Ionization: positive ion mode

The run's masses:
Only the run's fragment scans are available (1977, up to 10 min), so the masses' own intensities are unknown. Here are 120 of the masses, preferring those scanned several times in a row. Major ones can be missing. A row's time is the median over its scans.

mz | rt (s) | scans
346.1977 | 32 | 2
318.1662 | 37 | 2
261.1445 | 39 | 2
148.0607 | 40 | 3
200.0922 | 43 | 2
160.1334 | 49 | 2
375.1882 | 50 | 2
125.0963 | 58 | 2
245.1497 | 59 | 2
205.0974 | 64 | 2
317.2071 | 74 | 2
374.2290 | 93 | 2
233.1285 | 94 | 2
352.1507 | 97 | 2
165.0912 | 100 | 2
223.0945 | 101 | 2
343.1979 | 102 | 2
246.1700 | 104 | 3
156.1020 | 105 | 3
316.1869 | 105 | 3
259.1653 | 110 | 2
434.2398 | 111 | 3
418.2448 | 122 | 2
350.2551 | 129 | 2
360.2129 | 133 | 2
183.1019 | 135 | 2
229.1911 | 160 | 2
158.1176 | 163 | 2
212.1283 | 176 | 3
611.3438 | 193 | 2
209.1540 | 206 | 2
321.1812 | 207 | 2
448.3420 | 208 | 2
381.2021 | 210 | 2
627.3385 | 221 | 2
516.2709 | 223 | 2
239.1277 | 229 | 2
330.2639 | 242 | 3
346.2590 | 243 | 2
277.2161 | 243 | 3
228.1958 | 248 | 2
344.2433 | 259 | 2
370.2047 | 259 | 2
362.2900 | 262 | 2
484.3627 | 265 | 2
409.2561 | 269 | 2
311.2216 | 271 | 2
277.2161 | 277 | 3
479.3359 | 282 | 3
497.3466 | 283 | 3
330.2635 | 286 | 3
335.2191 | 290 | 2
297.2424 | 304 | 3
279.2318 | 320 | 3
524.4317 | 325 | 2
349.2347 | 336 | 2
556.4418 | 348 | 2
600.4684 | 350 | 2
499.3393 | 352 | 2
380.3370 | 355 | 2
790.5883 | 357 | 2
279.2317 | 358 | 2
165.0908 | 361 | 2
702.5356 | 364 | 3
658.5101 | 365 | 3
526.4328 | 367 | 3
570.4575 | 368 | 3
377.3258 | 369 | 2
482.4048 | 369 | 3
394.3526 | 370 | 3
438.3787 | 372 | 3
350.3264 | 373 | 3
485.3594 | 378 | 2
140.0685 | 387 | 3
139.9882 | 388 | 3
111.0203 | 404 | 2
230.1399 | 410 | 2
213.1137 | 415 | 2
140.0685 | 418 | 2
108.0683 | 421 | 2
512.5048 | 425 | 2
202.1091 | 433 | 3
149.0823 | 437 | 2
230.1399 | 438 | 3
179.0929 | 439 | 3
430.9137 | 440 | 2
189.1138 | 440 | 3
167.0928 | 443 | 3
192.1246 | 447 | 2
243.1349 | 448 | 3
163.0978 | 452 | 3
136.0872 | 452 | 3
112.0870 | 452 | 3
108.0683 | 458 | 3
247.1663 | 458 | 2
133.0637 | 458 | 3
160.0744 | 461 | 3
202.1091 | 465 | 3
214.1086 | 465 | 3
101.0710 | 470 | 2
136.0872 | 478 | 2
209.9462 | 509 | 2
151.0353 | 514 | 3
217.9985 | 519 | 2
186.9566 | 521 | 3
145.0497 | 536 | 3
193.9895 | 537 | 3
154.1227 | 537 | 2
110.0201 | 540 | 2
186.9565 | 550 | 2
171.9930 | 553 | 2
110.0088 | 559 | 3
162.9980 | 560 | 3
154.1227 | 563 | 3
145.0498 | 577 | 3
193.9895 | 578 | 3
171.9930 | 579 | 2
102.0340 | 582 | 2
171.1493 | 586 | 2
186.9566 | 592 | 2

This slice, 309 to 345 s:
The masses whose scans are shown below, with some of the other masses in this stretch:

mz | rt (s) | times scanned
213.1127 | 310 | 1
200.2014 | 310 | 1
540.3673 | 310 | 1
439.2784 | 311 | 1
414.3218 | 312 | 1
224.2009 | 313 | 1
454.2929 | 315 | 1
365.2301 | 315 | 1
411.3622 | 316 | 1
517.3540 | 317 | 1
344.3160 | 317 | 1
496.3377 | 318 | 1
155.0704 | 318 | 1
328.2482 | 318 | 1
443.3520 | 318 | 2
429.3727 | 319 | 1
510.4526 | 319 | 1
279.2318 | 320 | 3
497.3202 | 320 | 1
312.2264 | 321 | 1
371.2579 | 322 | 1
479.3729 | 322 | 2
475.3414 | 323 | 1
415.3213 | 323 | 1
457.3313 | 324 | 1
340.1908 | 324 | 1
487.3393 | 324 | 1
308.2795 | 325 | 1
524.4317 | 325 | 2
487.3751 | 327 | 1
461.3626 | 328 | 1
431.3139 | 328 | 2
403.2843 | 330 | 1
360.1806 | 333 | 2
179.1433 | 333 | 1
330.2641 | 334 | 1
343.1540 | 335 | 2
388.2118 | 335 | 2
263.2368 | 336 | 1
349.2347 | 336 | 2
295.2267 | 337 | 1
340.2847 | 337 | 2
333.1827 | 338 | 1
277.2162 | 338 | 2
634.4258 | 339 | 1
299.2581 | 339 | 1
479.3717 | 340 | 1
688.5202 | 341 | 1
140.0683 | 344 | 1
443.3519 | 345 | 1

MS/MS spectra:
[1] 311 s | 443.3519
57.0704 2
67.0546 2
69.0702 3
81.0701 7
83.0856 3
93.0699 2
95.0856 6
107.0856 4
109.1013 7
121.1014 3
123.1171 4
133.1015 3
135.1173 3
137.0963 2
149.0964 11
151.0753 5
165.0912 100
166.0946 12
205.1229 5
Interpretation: Ion formula C29H47O3+; adduct and structure open. (p = 1.00).
Fragment ions: 205.1229 C13H17O2+ | 165.0912 C10H13O2+ | 151.0753 C9H11O2+ | 149.0964 C10H13O+ | 109.1013 C8H13+ | 95.0856 C7H11+ | 81.0701 C6H9+

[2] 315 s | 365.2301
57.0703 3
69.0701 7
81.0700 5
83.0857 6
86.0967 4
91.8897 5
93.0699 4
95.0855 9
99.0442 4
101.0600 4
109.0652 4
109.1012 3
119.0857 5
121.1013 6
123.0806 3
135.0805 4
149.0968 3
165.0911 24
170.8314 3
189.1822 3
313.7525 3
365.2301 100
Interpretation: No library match. No confident formula. Small ions: 135.0805 C9H11O+, 123.0806 C8H11O+, 121.1013 C9H13+, 119.0857 C9H11+, 109.1012 C8H13+, 109.0652 C7H9O+, 101.0600 C5H9O2+, 99.0442 C5H7O2+, 95.0855 C7H11+, 93.0699 C7H9+, 86.0967 C5H12N+, 83.0857 C6H11+, 81.0700 C6H9+, 69.0701 C5H9+, 57.0703 C4H9+. Commonly read as 86.0967 (leucine or isoleucine immonium), though other structures fit.

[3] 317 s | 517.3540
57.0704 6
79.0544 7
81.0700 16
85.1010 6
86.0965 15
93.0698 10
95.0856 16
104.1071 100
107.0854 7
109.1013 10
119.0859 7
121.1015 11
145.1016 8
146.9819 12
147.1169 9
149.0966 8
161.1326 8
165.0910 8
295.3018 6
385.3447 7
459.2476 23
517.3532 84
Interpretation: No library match. No confident formula. Small ions: 161.1326 C12H17+, 149.0966 C10H13O+, 147.1169 C11H15+, 145.1016 C11H13+, 121.1015 C9H13+, 119.0859 C9H11+, 109.1013 C8H13+, 107.0854 C8H11+, 104.1071 C5H14NO+, 95.0856 C7H11+, 93.0698 C7H9+, 86.0965 C5H12N+, 85.1010 C6H13+, 81.0700 C6H9+, 79.0544 C6H7+, 57.0704 C4H9+. Commonly read as 104.1071 (choline), 86.0965 (leucine or isoleucine immonium), though other structures fit.

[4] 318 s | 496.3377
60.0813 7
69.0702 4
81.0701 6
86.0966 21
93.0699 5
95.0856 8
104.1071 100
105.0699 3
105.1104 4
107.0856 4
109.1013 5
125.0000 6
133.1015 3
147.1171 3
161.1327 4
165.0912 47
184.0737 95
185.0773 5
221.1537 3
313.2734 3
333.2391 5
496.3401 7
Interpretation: Ion formula C24H51NO7P+; adduct and structure open. (p = 1.00). Class: Glycerophospholipids.
Fragment ions: 496.3401 C24H51NO7P+ (precursor) | 184.0737 C5H15NO4P+ | 165.0912 C10H13O2+ | 125.0000 C2H6O4P+ | 109.1013 C8H13+ | 104.1071 C5H14NO+ | 95.0856 C7H11+ | 93.0699 C7H9+ | 86.0966 C5H12N+ | 81.0701 C6H9+ | 60.0813 C3H10N+

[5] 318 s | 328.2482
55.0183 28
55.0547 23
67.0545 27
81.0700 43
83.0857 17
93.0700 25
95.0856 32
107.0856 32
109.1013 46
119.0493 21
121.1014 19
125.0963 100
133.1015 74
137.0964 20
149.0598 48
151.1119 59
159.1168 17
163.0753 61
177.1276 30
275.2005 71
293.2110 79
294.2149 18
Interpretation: Ion formula C18H34NO4+; adduct and structure open. (p = 1.00).
Fragment ions: 293.2110 C18H29O3+ loss of H2O + NH3 | 275.2005 C18H27O2+ loss of 2 H2O + NH3 | 177.1276 C12H17O+ | 163.0753 C10H11O2+ | 159.1168 C12H15+ | 151.1119 C10H15O+ | 149.0598 C9H9O2+ | 137.0964 C9H13O+ | 133.1015 C10H13+ | 125.0963 C8H13O+ | 121.1014 C9H13+ | 119.0493 C8H7O+ | 109.1013 C8H13+ | 107.0856 C8H11+ | 95.0856 C7H11+ | 93.0700 C7H9+ | 83.0857 C6H11+ | 81.0700 C6H9+ | 67.0545 C5H7+ | 55.0547 C4H7+ | 55.0183 C3H3O+

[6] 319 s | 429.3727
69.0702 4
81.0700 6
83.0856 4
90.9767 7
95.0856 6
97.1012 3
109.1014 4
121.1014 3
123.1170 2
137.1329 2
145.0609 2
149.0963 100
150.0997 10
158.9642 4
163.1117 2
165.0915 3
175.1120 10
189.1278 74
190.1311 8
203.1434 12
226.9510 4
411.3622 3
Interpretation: Ion formula C29H49O2+; adduct and structure open. (p = 1.00).
Fragment ions: 203.1434 C14H19O+ | 189.1278 C13H17O+ | 175.1120 C12H15O+ | 149.0963 C10H13O+ | 109.1014 C8H13+ | 95.0856 C7H11+ | 81.0700 C6H9+

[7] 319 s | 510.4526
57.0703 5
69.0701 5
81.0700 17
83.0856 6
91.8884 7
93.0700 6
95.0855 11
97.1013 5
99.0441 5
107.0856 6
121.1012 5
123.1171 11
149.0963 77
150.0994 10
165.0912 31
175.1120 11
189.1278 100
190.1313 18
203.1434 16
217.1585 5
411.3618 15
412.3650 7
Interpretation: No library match. Candidate ion formulas, none certain: C31H60NO4+ 0.70. If C31H60NO4+: assigned product ions: 411.3618 C29H47O+, 217.1585 C15H21O+, 203.1434 C14H19O+, 189.1278 C13H17O+, 175.1120 C12H15O+, 165.0912 C10H13O2+, 149.0963 C10H13O+, 123.1171 C9H15+, 121.1012 C9H13+, 107.0856 C8H11+, 99.0441 C5H7O2+, 97.1013 C7H13+, 95.0855 C7H11+, 93.0700 C7H9+, 83.0856 C6H11+, 81.0700 C6H9+, 69.0701 C5H9+, 57.0703 C4H9+.

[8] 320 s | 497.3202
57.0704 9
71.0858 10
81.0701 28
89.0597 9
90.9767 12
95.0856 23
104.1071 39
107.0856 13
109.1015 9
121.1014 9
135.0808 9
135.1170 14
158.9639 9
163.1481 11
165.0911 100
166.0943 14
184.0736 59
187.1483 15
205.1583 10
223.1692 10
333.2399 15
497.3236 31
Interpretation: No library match. No confident formula. Small ions: 163.1481 C12H19+, 135.1170 C10H15+, 135.0808 C9H11O+, 121.1014 C9H13+, 109.1015 C8H13+, 107.0856 C8H11+, 104.1071 C5H14NO+, 95.0856 C7H11+, 89.0597 C4H9O2+, 81.0701 C6H9+, 71.0858 C5H11+, 57.0704 C4H9+. Commonly read as 104.1071 (choline), though other structures fit.

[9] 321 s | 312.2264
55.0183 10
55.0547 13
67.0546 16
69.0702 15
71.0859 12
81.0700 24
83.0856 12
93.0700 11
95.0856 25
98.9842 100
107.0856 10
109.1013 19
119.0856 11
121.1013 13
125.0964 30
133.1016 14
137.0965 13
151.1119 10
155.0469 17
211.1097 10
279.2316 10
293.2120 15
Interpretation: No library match. No confident formula. Small ions: 151.1119 C10H15O+, 121.1013 C9H13+, 119.0856 C9H11+, 109.1013 C8H13+, 107.0856 C8H11+, 95.0856 C7H11+, 93.0700 C7H9+, 83.0856 C6H11+, 81.0700 C6H9+, 71.0859 C5H11+, 69.0702 C5H9+, 67.0546 C5H7+, 55.0547 C4H7+, 55.0183 C3H3O+.

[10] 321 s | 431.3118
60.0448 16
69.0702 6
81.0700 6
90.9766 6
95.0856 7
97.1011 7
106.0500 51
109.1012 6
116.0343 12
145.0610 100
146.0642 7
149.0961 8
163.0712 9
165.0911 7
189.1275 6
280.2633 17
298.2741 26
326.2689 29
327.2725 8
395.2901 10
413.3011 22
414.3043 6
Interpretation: C22H43N2O6+; most likely C22H42N2O6 as [M+H]+. No structure assigned. (p = 0.98).
Fragment ions: 413.3011 C22H41N2O5+ loss of H2O | 395.2901 C22H39N2O4+ loss of 2 H2O | 326.2689 C19H36NO3+ | 298.2741 C18H36NO2+ | 280.2633 C18H34NO+ | 189.1275 C13H17O+ | 165.0911 C10H13O2+ | 163.0712 C5H11N2O4+ | 149.0961 C10H13O+ | 145.0610 C5H9N2O3+ | 116.0343 C4H6NO3+ | 109.1012 C8H13+ | 106.0500 C3H8NO3+ | 97.1011 C7H13+ | 95.0856 C7H11+ | 81.0700 C6H9+ | 69.0702 C5H9+ | 60.0448 C2H6NO+

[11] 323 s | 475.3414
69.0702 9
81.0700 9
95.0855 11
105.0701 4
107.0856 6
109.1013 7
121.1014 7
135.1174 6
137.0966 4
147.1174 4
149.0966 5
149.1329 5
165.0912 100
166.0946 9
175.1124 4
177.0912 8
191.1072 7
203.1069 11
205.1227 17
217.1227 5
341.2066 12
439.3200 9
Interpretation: Ion formula C29H47O5+; adduct and structure open. (p = 0.99). Class: Prenol lipids.
Fragment ions: 439.3200 C29H43O3+ loss of 2 H2O | 217.1227 C14H17O2+ | 205.1227 C13H17O2+ | 203.1069 C13H15O2+ | 191.1072 C12H15O2+ | 177.0912 C11H13O2+ | 175.1124 C12H15O+ | 165.0912 C10H13O2+ | 149.1329 C11H17+ | 149.0966 C10H13O+ | 147.1174 C11H15+ | 135.1174 C10H15+ | 121.1014 C9H13+ | 109.1013 C8H13+ | 107.0856 C8H11+ | 95.0855 C7H11+ | 81.0700 C6H9+ | 69.0702 C5H9+

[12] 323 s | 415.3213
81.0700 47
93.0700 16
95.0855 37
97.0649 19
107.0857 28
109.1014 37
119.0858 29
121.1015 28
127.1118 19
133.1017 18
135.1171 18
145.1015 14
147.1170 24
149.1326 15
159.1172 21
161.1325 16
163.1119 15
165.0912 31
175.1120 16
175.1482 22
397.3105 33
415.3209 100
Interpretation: Ion formula C27H43O3+; adduct and structure open. (p = 1.00). Class: Steroids and steroid derivatives.
Fragment ions: 415.3209 C27H43O3+ (precursor) | 397.3105 C27H41O2+ loss of H2O | 175.1482 C13H19+ | 175.1120 C12H15O+ | 165.0912 C10H13O2+ | 163.1119 C11H15O+ | 161.1325 C12H17+ | 159.1172 C12H15+ | 149.1326 C11H17+ | 147.1170 C11H15+ | 145.1015 C11H13+ | 135.1171 C10H15+ | 133.1017 C10H13+ | 127.1118 C8H15O+ | 121.1015 C9H13+ | 119.0858 C9H11+ | 109.1014 C8H13+ | 107.0857 C8H11+ | 97.0649 C6H9O+ | 95.0855 C7H11+ | 93.0700 C7H9+ | 81.0700 C6H9+

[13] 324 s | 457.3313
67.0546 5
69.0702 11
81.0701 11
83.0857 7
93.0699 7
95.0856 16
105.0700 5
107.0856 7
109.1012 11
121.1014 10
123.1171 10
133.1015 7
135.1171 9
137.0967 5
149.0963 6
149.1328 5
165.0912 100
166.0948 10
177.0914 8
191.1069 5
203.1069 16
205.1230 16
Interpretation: Ion formula C29H45O4+; adduct and structure open. (p = 1.00).
Fragment ions: 205.1230 C13H17O2+ | 203.1069 C13H15O2+ | 191.1069 C12H15O2+ | 177.0914 C11H13O2+ | 165.0912 C10H13O2+ | 149.1328 C11H17+ | 149.0963 C10H13O+ | 137.0967 C9H13O+ | 135.1171 C10H15+ | 133.1015 C10H13+ | 123.1171 C9H15+ | 121.1014 C9H13+ | 109.1012 C8H13+ | 107.0856 C8H11+ | 105.0700 C8H9+ | 95.0856 C7H11+ | 93.0699 C7H9+ | 83.0857 C6H11+ | 81.0701 C6H9+ | 69.0702 C5H9+ | 67.0546 C5H7+

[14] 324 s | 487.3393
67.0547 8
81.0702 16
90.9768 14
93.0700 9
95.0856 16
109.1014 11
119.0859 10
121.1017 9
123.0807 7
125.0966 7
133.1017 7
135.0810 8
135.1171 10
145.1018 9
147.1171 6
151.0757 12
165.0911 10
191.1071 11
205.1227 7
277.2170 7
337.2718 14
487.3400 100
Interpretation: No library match. Candidate ion formulas, none certain: C28H48NaO5+ 0.09. Small ions: 151.0757 C9H11O2+, 147.1171 C11H15+, 145.1018 C11H13+, 135.1171 C10H15+, 135.0810 C9H11O+, 133.1017 C10H13+, 125.0966 C8H13O+, 123.0807 C8H11O+, 121.1017 C9H13+, 119.0859 C9H11+, 109.1014 C8H13+, 95.0856 C7H11+, 93.0700 C7H9+, 81.0702 C6H9+, 67.0547 C5H7+.

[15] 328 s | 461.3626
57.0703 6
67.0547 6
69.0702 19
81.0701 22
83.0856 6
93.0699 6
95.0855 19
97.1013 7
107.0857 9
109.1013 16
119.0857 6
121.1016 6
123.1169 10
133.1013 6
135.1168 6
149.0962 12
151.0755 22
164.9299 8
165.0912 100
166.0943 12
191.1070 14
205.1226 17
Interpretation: [M+H]+ of C29H48O4; a weak lead is 13'-carboxy-alpha-tocopherol, Cc1c(C)c2c(c(C)c1O)CCC(C)(CCCC(C)CCCC(C)CCCC(C)C(=O)O)O2 or something close to it. (p = 0.51). Class: Prenol lipids.
Fragment ions: 205.1226 C13H17O2+ | 191.1070 C12H15O2+ | 165.0912 C10H13O2+ | 151.0755 C9H11O2+ | 149.0962 C10H13O+ | 135.1168 C10H15+ | 133.1013 C10H13+ | 123.1169 C9H15+ | 121.1016 C9H13+ | 119.0857 C9H11+ | 109.1013 C8H13+ | 107.0857 C8H11+ | 97.1013 C7H13+ | 95.0855 C7H11+ | 93.0699 C7H9+ | 83.0856 C6H11+ | 81.0701 C6H9+ | 69.0702 C5H9+ | 67.0547 C5H7+ | 57.0703 C4H9+

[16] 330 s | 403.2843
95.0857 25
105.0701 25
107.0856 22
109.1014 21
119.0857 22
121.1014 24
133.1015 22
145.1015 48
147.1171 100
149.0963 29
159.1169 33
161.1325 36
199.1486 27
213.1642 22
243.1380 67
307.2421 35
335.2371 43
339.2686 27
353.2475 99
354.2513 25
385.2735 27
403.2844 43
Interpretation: Ion formula C25H39O4+; adduct and structure open. (p = 0.99).
Fragment ions: 403.2844 C25H39O4+ (precursor) | 385.2735 C25H37O3+ loss of H2O | 353.2475 C24H33O2+ | 339.2686 C24H35O+ loss of CH2O2 + H2O | 335.2371 C24H31O+ | 307.2421 C23H31+ | 243.1380 C16H19O2+ | 213.1642 C16H21+ | 199.1486 C15H19+ | 161.1325 C12H17+ | 159.1169 C12H15+ | 149.0963 C10H13O+ | 147.1171 C11H15+ | 145.1015 C11H13+ | 133.1015 C10H13+ | 121.1014 C9H13+ | 119.0857 C9H11+ | 109.1014 C8H13+ | 107.0856 C8H11+ | 105.0701 C8H9+ | 95.0857 C7H11+

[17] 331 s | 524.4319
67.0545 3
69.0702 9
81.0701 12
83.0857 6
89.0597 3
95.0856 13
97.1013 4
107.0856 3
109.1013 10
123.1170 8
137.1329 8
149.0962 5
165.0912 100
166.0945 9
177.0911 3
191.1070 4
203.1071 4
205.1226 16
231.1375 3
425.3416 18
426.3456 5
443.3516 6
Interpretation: C31H58NO5+; most likely C31H54O5 as [M+NH4]+. No structure assigned. (p = 0.80).
Fragment ions: 443.3516 C29H47O3+ | 425.3416 C29H45O2+ | 205.1226 C13H17O2+ | 165.0912 C10H13O2+ | 149.0962 C10H13O+ | 137.1329 C10H17+ | 123.1170 C9H15+ | 109.1013 C8H13+ | 95.0856 C7H11+ | 83.0857 C6H11+ | 81.0701 C6H9+ | 69.0702 C5H9+

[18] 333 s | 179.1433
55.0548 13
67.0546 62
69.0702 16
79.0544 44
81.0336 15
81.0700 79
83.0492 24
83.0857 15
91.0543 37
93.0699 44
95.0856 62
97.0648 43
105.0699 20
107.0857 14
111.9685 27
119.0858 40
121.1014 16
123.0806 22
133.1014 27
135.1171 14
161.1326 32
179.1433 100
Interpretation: Ion formula C12H19O+; adduct and structure open. (p = 1.00).
Fragment ions: 179.1433 C12H19O+ (precursor) | 161.1326 C12H17+ loss of H2O | 135.1171 C10H15+ loss of C2H4O | 133.1014 C10H13+ loss of C2H6O | 123.0806 C8H11O+ loss of C4H8 | 121.1014 C9H13+ loss of C3H6O | 119.0858 C9H11+ loss of C3H8O | 107.0857 C8H11+ loss of C4H8O | 105.0699 C8H9+ loss of C4H10O | 97.0648 C6H9O+ loss of C6H10 | 95.0856 C7H11+ loss of C5H8O | 93.0699 C7H9+ loss of C5H10O | 91.0543 C7H7+ loss of C5H12O | 83.0857 C6H11+ loss of C6H8O | 83.0492 C5H7O+ loss of C7H12 | 81.0700 C6H9+ loss of C6H10O | 81.0336 C5H5O+ loss of C7H14 | 79.0544 C6H7+ | 69.0702 C5H9+ | 67.0546 C5H7+ | 55.0548 C4H7+

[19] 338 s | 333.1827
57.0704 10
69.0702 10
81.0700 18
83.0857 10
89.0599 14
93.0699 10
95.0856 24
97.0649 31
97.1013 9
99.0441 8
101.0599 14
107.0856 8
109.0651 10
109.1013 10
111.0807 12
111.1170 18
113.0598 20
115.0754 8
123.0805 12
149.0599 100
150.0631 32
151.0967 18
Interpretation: A weak lead: FA 18:3;O, C18H30O3, [M+K]+. Another ion of the same compound would help confirm this. (p = 0.63).
Fragment ions: 149.0599 C9H9O2+ | 123.0805 C8H11O+ | 115.0754 C6H11O2+ | 113.0598 C6H9O2+ | 111.1170 C8H15+ | 111.0807 C7H11O+ | 109.1013 C8H13+ | 109.0651 C7H9O+ | 107.0856 C8H11+ | 101.0599 C5H9O2+ | 99.0441 C5H7O2+ | 97.1013 C7H13+ | 97.0649 C6H9O+ | 95.0856 C7H11+ | 93.0699 C7H9+ | 83.0857 C6H11+ | 81.0700 C6H9+ | 69.0702 C5H9+ | 57.0704 C4H9+

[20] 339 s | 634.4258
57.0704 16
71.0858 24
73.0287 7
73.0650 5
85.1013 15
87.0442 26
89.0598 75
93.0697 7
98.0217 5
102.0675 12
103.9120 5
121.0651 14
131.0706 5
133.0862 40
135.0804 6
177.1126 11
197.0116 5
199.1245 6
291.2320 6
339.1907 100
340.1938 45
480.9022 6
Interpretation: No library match. No confident formula. Small ions: 135.0804 C9H11O+, 133.0862 C6H13O3+, 131.0706 C6H11O3+, 121.0651 C8H9O+, 93.0697 C7H9+, 89.0598 C4H9O2+, 87.0442 C4H7O2+, 85.1013 C6H13+, 73.0650 C4H9O+, 73.0287 C3H5O2+, 71.0858 C5H11+, 57.0704 C4H9+. Commonly read as 133.0862 (polyethylene glycol unit), 89.0598 (polyethylene glycol unit), though other structures fit.

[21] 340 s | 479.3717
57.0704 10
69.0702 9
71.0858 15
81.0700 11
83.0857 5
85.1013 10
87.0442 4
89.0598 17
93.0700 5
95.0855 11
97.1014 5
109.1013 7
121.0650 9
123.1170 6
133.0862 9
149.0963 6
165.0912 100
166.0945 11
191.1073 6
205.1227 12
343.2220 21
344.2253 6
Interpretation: C29H51O5+; most likely C29H50O5 as [M+H]+. No structure assigned. (p = 0.96).
Fragment ions: 205.1227 C13H17O2+ | 191.1073 C12H15O2+ | 165.0912 C10H13O2+ | 149.0963 C10H13O+ | 123.1170 C9H15+ | 121.0650 C8H9O+ | 109.1013 C8H13+ | 97.1014 C7H13+ | 95.0855 C7H11+ | 93.0700 C7H9+ | 87.0442 C4H7O2+ | 85.1013 C6H13+ | 83.0857 C6H11+ | 81.0700 C6H9+ | 71.0858 C5H11+ | 69.0702 C5H9+ | 57.0704 C4H9+
Possible structures for C29H50O5 [M+H]+ (probability): Cc1c(C)c2c(c(C)c1O)CCC(C)(CCCC(C)CCCC(C)(O)CCC(O)C(C)(C)O)O2: 28% | Cc1c(C)c2c(c(C)c1O)CCC(C)(CCCC(CO)CCCC(CO)CCCC(C)CO)O2: 8% | CCC(O)C(O)CCC(C)(O)CCCC(C)CCCC1(C)CCc2c(C)c(O)c(C)c(C)c2O1: 7% | something else: 57%

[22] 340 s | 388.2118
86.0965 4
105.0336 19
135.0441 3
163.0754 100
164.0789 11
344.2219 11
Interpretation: Ion formula probably C22H30NO5+. (p = 0.90).
Fragment ions: 344.2219 C21H30NO3+ loss of CO2 | 163.0754 C10H11O2+ | 105.0336 C7H5O+

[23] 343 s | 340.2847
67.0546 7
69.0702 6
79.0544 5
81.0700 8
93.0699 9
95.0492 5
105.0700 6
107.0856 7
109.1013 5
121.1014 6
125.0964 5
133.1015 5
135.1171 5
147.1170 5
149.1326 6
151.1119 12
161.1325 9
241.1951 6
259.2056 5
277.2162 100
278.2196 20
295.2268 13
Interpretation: C20H38NO3+; most likely C20H34O3 as [M+NH4]+. No structure assigned. (p = 0.93).
Fragment ions: 295.2268 C18H31O3+ loss of C2H7N | 277.2162 C18H29O2+ | 259.2056 C18H27O+ | 241.1951 C18H25+ | 161.1325 C12H17+ | 151.1119 C10H15O+ | 149.1326 C11H17+ | 147.1170 C11H15+ | 135.1171 C10H15+ | 133.1015 C10H13+ | 125.0964 C8H13O+ | 121.1014 C9H13+ | 109.1013 C8H13+ | 107.0856 C8H11+ | 105.0700 C8H9+ | 95.0492 C6H7O+ | 93.0699 C7H9+ | 81.0700 C6H9+ | 79.0544 C6H7+ | 69.0702 C5H9+ | 67.0546 C5H7+

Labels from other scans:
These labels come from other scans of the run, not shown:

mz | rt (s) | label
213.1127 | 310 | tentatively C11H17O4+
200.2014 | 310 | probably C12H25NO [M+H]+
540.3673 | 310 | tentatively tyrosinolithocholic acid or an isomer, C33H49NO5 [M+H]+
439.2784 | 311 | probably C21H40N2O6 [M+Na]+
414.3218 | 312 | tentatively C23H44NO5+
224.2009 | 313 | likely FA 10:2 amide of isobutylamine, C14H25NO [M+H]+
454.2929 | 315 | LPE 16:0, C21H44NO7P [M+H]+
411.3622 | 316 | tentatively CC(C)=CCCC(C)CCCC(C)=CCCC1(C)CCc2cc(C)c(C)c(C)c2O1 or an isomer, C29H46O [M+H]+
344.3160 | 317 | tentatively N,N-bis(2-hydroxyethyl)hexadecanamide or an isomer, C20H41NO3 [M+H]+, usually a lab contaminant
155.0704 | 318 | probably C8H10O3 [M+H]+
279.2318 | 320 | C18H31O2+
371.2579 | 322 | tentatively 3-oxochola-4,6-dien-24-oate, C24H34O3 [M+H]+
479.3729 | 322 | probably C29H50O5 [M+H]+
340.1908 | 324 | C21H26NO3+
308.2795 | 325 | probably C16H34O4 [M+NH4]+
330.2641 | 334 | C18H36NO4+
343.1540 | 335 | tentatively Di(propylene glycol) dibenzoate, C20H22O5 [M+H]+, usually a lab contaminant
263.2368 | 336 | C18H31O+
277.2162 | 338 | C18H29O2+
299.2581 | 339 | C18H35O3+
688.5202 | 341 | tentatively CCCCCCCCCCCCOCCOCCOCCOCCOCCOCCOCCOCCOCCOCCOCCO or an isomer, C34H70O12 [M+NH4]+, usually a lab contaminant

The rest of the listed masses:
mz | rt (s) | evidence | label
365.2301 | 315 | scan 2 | not assigned
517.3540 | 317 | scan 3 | not assigned
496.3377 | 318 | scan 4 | C24H51NO7P+
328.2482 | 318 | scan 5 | C18H34NO4+
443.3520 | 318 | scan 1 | C29H47O3+
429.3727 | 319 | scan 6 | C29H49O2+
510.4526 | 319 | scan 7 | not assigned
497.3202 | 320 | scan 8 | not assigned
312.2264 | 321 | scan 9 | not assigned
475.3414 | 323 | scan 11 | C29H47O5+
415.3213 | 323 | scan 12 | C27H43O3+
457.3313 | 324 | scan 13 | C29H45O4+
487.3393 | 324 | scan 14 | not assigned
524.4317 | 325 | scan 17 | probably C31H54O5 [M+NH4]+
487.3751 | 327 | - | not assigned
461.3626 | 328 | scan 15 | tentatively 13'-carboxy-alpha-tocopherol or an isomer, C29H48O4 [M+H]+
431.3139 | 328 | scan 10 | probably C22H42N2O6 [M+H]+
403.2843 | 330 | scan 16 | C25H39O4+
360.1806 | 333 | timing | probably [M+NH4]+ of the molecule that gives 343.1540 (tentatively Di(propylene glycol) dibenzoate), usually a lab contaminant
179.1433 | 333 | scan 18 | C12H19O+
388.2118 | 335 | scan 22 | tentatively C22H30NO5+
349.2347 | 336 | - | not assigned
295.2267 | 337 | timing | probably [M+H]+ of the molecule that gives 333.1827 (tentatively FA 18:3;O)
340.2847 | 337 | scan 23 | probably C20H34O3 [M+NH4]+
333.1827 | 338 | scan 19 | tentatively FA 18:3;O, C18H30O3 [M+K]+
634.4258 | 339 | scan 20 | not assigned
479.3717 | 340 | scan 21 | probably C29H50O5 [M+H]+
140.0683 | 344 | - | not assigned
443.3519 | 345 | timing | probably [M+H-2H2O]+ of the molecule that gives 479.3717 (C29H50O5)

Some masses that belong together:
- At 335 s, 2 masses probably come from one molecule, tentatively Di(propylene glycol) dibenzoate (C20H22O5), usually a lab contaminant: 343.1540 [M+H]+ and 360.1806 [M+NH4]+.
- At 338 s, 2 masses probably come from one molecule, tentatively FA 18:3;O (C18H30O3): 333.1827 [M+K]+ and 295.2267 [M+H]+.
- At 340 s, 2 masses probably come from one molecule, C29H50O5: 479.3717 [M+H]+ and 443.3519 [M+H-2H2O]+.